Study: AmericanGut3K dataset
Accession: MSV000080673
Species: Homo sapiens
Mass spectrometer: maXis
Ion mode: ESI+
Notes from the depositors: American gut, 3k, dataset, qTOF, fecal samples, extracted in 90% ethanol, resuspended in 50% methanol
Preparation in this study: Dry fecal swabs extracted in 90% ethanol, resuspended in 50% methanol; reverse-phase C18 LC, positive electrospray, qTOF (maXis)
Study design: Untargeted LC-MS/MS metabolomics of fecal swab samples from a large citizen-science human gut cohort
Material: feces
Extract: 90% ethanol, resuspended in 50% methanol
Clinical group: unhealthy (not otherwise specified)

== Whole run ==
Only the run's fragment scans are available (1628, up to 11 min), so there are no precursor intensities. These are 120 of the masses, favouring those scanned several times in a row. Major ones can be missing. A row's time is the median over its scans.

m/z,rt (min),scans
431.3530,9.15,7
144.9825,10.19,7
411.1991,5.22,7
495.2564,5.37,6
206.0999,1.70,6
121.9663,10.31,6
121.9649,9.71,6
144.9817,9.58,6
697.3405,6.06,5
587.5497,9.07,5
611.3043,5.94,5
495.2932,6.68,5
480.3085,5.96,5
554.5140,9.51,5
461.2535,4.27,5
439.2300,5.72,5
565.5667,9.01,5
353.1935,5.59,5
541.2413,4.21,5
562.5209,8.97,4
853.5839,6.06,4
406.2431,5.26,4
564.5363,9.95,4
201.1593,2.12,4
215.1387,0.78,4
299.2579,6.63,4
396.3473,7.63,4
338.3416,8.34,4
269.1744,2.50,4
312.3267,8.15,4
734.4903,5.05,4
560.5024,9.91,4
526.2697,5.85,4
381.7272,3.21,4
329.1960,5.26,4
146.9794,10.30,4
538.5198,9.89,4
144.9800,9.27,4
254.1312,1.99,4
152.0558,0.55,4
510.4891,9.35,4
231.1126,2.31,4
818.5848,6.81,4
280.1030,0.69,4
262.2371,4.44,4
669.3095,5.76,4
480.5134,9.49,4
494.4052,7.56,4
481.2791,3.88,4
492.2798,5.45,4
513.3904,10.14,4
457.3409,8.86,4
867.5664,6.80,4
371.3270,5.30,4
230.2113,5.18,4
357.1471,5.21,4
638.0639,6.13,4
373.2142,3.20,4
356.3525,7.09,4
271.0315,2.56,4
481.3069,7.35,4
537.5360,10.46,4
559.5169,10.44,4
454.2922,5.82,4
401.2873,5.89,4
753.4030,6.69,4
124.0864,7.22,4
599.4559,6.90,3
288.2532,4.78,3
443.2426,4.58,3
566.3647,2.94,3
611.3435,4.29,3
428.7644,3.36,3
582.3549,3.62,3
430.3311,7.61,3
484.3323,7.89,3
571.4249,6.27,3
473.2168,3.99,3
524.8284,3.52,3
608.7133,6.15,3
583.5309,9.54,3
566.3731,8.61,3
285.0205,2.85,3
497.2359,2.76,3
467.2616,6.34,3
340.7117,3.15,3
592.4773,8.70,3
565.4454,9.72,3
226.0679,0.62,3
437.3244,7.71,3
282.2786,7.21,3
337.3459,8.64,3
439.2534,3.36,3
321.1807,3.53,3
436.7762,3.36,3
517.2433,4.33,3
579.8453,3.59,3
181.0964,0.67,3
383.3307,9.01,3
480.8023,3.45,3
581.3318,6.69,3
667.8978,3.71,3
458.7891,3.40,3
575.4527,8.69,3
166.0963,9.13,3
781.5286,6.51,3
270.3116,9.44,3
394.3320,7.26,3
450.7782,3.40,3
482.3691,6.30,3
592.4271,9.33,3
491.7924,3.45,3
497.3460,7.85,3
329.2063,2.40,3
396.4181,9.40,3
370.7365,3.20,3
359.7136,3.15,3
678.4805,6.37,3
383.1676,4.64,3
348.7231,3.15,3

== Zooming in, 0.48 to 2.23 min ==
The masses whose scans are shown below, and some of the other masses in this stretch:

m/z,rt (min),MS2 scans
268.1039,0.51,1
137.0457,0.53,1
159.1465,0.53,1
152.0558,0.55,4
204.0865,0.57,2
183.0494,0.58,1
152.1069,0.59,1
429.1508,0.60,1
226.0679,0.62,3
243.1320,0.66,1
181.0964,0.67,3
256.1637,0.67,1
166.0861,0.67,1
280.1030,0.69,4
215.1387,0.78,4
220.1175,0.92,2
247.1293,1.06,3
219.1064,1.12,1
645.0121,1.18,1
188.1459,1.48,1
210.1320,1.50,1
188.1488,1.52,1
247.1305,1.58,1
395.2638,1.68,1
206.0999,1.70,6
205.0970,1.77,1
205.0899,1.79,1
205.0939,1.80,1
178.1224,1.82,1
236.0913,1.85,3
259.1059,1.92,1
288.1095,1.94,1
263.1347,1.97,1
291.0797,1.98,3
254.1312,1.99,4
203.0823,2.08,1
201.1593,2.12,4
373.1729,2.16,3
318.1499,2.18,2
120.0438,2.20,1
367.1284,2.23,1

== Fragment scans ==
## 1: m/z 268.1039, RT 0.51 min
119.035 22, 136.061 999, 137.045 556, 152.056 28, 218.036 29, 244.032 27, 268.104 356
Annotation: [M+H]+ of C10H13N5O4, probably Adenosine, Nc1ncnc2c1ncn2C1OC(CO)C(O)C1O.
Chance of each structure for C10H13N5O4 [M+H]+:
  0.76 Adenosine, Nc1ncnc2c1ncn2C1OC(CO)C(O)C1O
  0.24 other
Annotated peaks:
  268.104: C10H14N5O4+ (precursor)
  137.045: C5H5N4O+ (loss of C5H9NO3)
  136.061: C5H6N5+ protonated adenine

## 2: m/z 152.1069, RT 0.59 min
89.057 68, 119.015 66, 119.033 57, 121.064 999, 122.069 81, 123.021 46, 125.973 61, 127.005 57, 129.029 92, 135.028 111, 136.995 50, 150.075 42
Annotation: The ion is C9H14NO+. A better scan would help confirm this.
Annotated peaks:
  121.064: C8H9O+ (loss of CH5N)

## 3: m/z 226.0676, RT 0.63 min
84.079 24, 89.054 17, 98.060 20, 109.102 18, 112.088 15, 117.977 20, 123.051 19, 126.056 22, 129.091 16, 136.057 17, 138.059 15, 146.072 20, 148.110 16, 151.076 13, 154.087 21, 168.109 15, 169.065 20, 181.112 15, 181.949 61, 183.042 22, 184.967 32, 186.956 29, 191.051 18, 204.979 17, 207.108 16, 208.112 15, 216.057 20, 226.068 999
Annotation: Tentative composition C8H13NNaO5+. This ion alone may not settle the call.

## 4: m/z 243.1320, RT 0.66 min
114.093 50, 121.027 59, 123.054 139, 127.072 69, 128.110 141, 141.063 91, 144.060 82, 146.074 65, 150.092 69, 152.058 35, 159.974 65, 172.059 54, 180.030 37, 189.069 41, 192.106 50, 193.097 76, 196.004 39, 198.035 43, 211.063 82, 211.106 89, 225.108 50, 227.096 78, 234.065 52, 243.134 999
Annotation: Neutral losses: CH4O to 211.106. No confident formula. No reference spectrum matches.

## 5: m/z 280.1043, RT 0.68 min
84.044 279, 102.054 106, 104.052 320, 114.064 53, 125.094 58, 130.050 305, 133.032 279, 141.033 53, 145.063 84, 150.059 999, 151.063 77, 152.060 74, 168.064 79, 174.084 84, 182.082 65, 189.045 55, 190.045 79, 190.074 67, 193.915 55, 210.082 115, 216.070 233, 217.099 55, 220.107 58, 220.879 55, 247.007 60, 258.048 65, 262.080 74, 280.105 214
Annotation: Small ions: 130.050 C5H8NO3+, 84.044 C4H6NO+. No confident formula. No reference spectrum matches.

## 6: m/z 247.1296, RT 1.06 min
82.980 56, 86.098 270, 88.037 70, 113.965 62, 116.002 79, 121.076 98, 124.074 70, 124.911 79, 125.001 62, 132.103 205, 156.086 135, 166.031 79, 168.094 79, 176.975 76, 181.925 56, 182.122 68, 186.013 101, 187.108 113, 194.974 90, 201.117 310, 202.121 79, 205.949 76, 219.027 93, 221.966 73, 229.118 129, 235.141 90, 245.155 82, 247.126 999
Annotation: Neutral losses: H2O to 229.118, C2H4O2 to 187.108. No confident formula. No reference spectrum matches.

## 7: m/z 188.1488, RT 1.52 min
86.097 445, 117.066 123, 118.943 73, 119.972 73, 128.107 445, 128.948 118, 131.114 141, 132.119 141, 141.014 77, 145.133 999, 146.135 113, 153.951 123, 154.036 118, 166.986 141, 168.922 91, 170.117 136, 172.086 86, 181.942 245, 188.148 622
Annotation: Small ions: 86.097 C5H12N+. No confident formula. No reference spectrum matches.

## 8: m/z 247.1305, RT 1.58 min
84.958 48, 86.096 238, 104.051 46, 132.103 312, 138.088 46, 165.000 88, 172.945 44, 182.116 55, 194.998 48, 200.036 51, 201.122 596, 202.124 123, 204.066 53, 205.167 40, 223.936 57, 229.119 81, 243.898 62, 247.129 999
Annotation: Neutral losses: H2O to 229.119. Small ions: 86.096 C5H12N+. No confident formula. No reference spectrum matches.

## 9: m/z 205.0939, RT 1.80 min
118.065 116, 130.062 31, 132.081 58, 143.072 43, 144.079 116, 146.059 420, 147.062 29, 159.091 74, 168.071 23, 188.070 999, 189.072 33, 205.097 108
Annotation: No confident formula. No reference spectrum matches.

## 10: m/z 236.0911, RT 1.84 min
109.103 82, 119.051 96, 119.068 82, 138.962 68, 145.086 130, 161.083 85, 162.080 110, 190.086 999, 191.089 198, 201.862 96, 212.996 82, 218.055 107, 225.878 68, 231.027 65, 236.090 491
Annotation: Ion C12H14NO4+, likely [M+H]+ of C12H13NO4; structure open.
Annotated peaks:
  236.090: C12H14NO4+ (precursor)
  190.086: C11H12NO2+ (loss of CH2O2)

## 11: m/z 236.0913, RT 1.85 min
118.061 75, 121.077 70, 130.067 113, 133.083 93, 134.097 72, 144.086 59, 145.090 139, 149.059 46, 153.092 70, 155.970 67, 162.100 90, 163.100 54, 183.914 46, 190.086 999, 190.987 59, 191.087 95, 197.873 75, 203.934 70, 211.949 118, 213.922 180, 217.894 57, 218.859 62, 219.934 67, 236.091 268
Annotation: Tentative composition C12H14NO4+.
Annotated peaks:
  236.091: C12H14NO4+ (precursor)
  190.086: C11H12NO2+ (loss of CH2O2)
  149.059: C9H9O2+ (loss of C3H5NO2)

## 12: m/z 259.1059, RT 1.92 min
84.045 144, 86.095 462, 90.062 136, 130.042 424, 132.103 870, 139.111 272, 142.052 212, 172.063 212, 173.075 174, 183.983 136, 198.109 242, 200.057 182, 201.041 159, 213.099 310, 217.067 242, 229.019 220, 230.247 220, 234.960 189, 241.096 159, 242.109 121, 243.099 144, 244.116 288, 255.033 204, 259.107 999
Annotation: Neutral losses: H2O to 241.096, CH2O2 to 213.099. Small ions: 139.111 C9H15O+. No confident formula. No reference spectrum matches.

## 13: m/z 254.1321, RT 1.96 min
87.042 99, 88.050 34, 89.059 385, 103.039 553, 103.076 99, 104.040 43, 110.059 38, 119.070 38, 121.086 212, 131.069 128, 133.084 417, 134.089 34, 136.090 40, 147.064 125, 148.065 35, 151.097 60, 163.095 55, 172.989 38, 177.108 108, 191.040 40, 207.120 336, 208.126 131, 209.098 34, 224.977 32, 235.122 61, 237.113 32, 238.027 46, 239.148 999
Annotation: No confident formula. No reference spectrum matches.

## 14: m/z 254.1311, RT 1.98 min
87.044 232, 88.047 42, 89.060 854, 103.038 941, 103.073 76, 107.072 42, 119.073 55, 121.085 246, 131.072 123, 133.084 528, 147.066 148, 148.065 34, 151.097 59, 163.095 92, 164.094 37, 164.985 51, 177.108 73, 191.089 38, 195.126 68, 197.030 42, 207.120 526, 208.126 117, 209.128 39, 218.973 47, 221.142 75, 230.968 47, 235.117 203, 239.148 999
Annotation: No confident formula. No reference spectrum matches.

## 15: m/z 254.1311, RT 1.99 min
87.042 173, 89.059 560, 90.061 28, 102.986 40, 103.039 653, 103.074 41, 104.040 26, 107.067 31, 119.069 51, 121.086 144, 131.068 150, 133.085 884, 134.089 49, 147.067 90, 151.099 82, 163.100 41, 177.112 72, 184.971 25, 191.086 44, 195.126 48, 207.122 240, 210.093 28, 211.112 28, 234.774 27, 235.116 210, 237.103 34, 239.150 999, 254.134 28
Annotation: No confident formula. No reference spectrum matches.

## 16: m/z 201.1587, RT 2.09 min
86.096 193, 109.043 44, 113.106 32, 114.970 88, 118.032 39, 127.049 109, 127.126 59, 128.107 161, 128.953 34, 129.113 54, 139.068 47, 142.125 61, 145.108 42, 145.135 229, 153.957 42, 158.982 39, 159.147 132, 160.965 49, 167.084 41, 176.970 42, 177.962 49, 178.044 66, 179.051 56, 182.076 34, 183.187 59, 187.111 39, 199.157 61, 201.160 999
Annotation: Tentative composition C10H21N2O2+.

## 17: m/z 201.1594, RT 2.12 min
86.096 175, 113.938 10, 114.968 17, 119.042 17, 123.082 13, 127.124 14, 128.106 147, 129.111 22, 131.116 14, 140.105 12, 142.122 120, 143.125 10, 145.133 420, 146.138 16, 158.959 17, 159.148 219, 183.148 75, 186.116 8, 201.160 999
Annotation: Ion C10H21N2O2+, likely [M+H]+ of C10H20N2O2; structure open. A better scan would help confirm this.
Chance of each structure for C10H20N2O2 [M+H]+:
  0.10 CCC(=O)NCCCCCNC(C)=O (in silico)
  0.90 other
Annotated peaks:
  201.160: C10H21N2O2+ (precursor)
  183.148: C10H19N2O+ (loss of H2O)
  159.148: C8H19N2O+ (loss of C2H2O)
  145.133: C7H17N2O+ (loss of C3H4O)
  142.122: C8H16NO+ (loss of C2H5NO)
  128.106: C7H14NO+ (loss of C3H7NO)
  86.096: C5H12N+ (loss of C5H9NO2)

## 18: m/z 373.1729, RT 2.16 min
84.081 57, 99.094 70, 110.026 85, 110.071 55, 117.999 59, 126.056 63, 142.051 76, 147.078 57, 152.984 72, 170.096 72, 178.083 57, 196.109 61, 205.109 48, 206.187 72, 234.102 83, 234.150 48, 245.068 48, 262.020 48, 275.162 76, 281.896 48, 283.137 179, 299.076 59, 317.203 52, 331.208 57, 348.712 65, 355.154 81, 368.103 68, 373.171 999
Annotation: Small ions: 170.096 C12H12N+, 84.081 C5H10N+. No confident formula. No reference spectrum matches.

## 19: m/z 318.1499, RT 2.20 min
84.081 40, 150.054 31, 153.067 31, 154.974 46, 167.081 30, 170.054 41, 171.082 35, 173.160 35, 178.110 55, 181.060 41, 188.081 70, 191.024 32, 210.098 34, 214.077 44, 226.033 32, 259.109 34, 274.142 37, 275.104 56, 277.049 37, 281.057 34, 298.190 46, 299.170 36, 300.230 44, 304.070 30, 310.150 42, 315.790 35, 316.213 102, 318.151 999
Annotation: Small ions: 84.081 C5H10N+. No confident formula. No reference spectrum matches.

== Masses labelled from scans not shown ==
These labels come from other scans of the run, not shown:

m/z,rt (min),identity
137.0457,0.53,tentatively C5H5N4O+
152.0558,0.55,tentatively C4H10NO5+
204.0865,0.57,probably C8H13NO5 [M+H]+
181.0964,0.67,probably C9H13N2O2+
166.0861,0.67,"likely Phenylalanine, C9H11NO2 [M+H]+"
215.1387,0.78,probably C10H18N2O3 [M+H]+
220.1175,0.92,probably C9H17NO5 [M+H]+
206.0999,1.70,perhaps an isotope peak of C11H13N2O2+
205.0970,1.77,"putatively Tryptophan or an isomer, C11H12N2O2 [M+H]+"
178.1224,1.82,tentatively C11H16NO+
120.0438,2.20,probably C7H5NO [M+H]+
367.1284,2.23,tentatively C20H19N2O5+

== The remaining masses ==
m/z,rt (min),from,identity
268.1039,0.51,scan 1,"likely Adenosine, C10H13N5O4 [M+H]+"
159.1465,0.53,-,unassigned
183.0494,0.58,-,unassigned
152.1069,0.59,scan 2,probably C9H14NO+
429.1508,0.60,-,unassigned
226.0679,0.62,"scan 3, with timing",probably [M+Na]+ of the molecule that gives 204.0865 (C8H13NO5)
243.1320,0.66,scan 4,unassigned
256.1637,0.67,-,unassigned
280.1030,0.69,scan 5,unassigned
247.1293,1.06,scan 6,unassigned
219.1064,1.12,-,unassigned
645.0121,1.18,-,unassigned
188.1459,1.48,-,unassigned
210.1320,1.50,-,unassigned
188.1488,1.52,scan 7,unassigned
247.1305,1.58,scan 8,unassigned
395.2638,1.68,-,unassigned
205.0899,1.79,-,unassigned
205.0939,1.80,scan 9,unassigned
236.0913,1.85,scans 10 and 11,probably C12H13NO4 [M+H]+
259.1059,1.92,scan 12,unassigned
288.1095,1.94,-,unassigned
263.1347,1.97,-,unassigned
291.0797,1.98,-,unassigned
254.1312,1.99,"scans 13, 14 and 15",unassigned
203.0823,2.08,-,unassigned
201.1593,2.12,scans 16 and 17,probably C10H20N2O2 [M+H]+
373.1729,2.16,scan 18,unassigned
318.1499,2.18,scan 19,unassigned

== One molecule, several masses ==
- At 0.57 min, 2 masses probably come from one molecule, C8H13NO5: 204.0865 [M+H]+ and 226.0679 [M+Na]+.